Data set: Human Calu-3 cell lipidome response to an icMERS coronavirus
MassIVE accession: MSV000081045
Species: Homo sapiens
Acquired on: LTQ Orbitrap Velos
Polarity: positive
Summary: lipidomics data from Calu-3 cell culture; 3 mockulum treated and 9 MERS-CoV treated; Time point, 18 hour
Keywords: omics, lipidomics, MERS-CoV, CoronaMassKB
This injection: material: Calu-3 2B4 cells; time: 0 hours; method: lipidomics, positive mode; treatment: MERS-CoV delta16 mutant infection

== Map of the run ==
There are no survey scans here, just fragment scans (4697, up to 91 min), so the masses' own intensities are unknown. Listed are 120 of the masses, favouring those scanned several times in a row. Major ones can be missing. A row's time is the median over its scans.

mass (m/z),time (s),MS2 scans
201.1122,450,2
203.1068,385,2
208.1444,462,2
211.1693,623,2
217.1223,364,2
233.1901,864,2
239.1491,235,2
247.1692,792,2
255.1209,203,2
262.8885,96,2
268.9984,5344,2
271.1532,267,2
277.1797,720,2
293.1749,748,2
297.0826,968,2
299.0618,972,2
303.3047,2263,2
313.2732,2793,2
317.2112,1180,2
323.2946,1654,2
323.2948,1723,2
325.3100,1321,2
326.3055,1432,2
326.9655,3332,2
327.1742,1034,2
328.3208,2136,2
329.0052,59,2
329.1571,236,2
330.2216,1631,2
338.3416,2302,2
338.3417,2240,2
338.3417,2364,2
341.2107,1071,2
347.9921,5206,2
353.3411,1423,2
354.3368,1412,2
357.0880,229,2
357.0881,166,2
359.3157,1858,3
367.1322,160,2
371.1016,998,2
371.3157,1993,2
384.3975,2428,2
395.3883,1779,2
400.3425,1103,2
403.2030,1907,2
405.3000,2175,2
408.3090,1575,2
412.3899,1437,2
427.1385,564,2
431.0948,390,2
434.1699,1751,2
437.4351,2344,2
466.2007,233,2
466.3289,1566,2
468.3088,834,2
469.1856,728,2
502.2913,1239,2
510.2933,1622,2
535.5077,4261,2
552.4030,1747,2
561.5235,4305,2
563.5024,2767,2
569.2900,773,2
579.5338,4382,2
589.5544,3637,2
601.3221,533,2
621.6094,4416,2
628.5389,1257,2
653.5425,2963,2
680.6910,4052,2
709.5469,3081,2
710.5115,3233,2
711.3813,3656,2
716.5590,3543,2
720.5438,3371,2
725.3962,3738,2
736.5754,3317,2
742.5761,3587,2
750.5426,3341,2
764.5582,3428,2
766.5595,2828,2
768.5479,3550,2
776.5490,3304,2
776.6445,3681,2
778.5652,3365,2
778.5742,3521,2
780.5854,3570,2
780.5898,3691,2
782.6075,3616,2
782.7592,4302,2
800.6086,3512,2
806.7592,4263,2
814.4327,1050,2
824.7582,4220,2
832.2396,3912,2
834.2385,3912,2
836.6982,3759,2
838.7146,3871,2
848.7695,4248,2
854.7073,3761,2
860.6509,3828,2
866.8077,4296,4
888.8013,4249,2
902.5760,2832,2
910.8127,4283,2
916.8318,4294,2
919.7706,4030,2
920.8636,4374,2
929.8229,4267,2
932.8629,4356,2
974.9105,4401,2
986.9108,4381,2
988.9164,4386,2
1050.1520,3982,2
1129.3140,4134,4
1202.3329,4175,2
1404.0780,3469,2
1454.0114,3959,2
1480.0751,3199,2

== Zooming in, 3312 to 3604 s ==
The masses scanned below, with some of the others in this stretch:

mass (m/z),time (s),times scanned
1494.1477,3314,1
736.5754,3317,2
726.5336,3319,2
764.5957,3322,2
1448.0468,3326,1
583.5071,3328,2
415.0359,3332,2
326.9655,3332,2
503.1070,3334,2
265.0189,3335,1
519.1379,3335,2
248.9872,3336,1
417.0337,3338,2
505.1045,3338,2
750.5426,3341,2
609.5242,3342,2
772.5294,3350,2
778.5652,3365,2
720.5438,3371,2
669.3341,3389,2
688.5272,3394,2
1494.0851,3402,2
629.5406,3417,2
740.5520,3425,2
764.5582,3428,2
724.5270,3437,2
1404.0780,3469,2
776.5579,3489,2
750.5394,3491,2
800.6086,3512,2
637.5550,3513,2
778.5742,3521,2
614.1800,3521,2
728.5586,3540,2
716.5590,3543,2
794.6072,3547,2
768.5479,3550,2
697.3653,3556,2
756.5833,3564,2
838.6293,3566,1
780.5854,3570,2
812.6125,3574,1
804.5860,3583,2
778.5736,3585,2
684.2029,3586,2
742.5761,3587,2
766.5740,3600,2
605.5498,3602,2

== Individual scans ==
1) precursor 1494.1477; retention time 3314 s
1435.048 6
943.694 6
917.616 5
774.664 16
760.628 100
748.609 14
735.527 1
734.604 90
Tentative composition C80H164N2NaO16P2+. This ion alone may not settle the call. Some main peaks are unassigned, so the spectrum may be mixed.

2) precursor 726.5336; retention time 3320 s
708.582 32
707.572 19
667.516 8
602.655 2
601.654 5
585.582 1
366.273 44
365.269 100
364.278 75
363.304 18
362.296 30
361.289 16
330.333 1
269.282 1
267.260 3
Tentative composition C41H75NO7P+. The selected precursor is its M+2 isotope peak.

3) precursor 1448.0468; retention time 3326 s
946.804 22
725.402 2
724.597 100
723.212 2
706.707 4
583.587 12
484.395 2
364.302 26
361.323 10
Tentative composition C82H149N2O14P2+. This ion alone may not settle the call. Some main peaks are unassigned, so the spectrum may be mixed.

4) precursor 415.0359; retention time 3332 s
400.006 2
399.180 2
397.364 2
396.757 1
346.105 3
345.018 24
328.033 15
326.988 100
Likely inorganic or metal-containing ion. A better scan would help confirm this.

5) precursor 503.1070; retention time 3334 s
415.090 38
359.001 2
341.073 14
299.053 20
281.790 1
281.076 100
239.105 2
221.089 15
Likely siloxane background ion. A better scan would help confirm this.

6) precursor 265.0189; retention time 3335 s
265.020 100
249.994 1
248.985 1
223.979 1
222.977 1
Likely inorganic or metal-containing ion.

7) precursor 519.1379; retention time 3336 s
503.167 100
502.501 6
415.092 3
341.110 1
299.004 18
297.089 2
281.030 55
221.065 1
Likely siloxane background ion. A better scan would help confirm this.

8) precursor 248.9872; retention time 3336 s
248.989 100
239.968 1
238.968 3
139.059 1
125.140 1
Likely inorganic or metal-containing ion.

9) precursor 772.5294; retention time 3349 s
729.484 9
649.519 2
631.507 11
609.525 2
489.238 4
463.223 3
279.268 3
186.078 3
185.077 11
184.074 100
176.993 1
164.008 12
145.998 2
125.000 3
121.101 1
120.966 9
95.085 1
Tentative composition C43H76NNaO7P+. Likely class: Glycerophospholipids.
Peak formulas, by exact mass: 729.484 C41H71NaO7P+ | 164.008 C2H8NNaO4P+

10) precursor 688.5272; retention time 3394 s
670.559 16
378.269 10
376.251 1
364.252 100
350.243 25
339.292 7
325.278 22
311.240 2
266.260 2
Composition C38H75NO7P+; not identified further. Likely class: Glycerophospholipids. A better scan would help confirm this.

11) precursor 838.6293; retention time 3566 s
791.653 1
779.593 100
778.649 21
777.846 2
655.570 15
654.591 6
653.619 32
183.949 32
A weak lead: PC 38:1, C46H90NO8P, [M+Na]+.
Peak formulas, by exact mass: 654.591 C38H82NNaO3P+ | 653.619 C43H82NaO2+

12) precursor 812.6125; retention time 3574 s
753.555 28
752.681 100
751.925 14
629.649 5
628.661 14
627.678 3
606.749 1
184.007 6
Tentative composition C46H87NO8P+. A better scan would help confirm this. Some main peaks are unassigned, so the spectrum may be mixed.

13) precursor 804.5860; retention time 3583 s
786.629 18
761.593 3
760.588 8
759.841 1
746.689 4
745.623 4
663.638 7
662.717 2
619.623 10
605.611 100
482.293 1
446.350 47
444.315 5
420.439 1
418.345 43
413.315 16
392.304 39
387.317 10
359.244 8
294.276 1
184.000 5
Tentative composition C47H83NO7P+. Likely class: Glycerophospholipids. A better scan would help confirm this.
Peak formulas, by exact mass: 184.000 C3H7NO6P+

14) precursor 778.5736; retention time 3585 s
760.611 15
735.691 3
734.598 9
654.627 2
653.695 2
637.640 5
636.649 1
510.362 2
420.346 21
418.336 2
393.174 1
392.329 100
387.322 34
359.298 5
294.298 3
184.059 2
Tentative composition C45H81NO7P+.
Peak formulas, by exact mass: 420.346 C26H46NO3+ | 392.329 C21H47NO3P+

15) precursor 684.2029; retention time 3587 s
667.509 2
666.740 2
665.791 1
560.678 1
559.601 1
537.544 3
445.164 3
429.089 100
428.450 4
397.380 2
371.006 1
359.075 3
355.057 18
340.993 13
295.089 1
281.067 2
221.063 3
Likely siloxane background ion. A better scan would help confirm this.

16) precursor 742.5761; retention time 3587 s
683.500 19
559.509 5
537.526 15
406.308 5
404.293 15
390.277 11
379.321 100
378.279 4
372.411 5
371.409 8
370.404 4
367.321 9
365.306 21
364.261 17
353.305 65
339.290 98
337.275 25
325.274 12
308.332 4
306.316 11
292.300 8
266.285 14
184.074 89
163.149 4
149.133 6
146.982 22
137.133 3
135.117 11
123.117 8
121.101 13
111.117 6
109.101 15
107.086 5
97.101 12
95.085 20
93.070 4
Tentative composition C42H81NO7P+.
Peak formulas, by exact mass: 683.500 C39H72O7P+ | 559.509 C37H67O3+ | 537.526 C35H69O3+ | 406.308 C21H45NO4P+ | 404.293 C21H43NO4P+ | 390.277 C20H41NO4P+ | 379.321 C24H43O3+ | 367.321 C23H43O3+ | 365.306 C23H41O3+ | 364.261 C18H39NO4P+ | 353.305 C22H41O3+ | 339.290 C21H39O3+ | 337.275 C21H37O3+ | 325.274 C20H37O3+ | 308.332 C21H42N+ | 306.316 C21H40N+ | 292.300 C20H38N+ | 266.285 C18H36N+ | 184.074 C5H15NO4P+ | 149.133 C11H17+ | 135.117 C10H15+ | 123.117 C9H15+ | 121.101 C9H13+ | 111.117 C8H15+ | 109.101 C8H13+ | 107.086 C8H11+ | 97.101 C7H13+ | 95.085 C7H11+ | 93.070 C7H9+

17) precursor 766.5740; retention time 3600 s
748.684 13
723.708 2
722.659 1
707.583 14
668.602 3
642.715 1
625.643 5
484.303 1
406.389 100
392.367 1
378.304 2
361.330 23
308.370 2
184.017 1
Composition C44H81NO7P+; not identified further. A better scan would help confirm this. Some main peaks are unassigned, so the spectrum may be mixed.

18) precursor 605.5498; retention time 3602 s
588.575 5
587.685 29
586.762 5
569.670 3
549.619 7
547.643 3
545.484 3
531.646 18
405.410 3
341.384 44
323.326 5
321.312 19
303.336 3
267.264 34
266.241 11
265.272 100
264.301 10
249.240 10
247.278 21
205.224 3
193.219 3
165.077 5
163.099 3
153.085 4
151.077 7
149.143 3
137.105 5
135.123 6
Composition C39H73O4+; not identified further. A better scan would help confirm this.

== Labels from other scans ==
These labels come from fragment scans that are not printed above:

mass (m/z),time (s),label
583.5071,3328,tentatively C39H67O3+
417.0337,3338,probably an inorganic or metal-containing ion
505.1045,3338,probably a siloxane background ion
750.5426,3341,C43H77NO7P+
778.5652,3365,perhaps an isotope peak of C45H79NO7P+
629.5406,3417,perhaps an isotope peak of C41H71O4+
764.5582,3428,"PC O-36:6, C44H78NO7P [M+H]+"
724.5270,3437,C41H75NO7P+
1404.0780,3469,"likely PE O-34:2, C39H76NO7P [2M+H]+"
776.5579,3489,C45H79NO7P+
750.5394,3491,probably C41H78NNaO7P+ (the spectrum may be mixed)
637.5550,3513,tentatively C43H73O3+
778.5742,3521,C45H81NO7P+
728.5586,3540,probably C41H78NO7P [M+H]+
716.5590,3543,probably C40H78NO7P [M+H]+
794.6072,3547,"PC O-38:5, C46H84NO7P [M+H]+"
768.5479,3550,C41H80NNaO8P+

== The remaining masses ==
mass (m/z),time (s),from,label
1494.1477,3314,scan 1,tentatively C80H164N2NaO16P2+ (the spectrum may be mixed)
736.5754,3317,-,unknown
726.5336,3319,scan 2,perhaps an isotope peak of C41H75NO7P+
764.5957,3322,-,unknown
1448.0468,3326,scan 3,tentatively C82H149N2O14P2+ (the spectrum may be mixed)
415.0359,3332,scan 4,probably an inorganic or metal-containing ion
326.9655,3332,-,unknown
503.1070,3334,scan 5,probably a siloxane background ion
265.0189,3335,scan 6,probably an inorganic or metal-containing ion
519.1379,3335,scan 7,probably a siloxane background ion
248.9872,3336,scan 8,probably an inorganic or metal-containing ion
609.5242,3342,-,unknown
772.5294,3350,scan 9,tentatively C43H76NNaO7P+
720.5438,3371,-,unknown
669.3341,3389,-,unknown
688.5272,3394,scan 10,probably C38H75NO7P+
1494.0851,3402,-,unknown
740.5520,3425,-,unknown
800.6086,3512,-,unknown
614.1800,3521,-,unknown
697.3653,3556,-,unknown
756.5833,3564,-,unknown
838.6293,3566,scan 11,"tentatively PC 38:1, C46H90NO8P [M+Na]+"
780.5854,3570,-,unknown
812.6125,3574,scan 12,tentatively C46H87NO8P+ (the spectrum may be mixed)
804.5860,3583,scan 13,tentatively C47H83NO7P+
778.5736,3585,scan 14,tentatively C45H81NO7P+
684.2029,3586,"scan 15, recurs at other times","probably a siloxane background ion (perhaps background, or a peak's tail)"
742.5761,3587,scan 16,tentatively C42H81NO7P+
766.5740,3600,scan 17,probably C44H81NO7P+ (the spectrum may be mixed)
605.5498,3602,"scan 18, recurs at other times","probably C39H73O4+ (perhaps background, or a peak's tail)"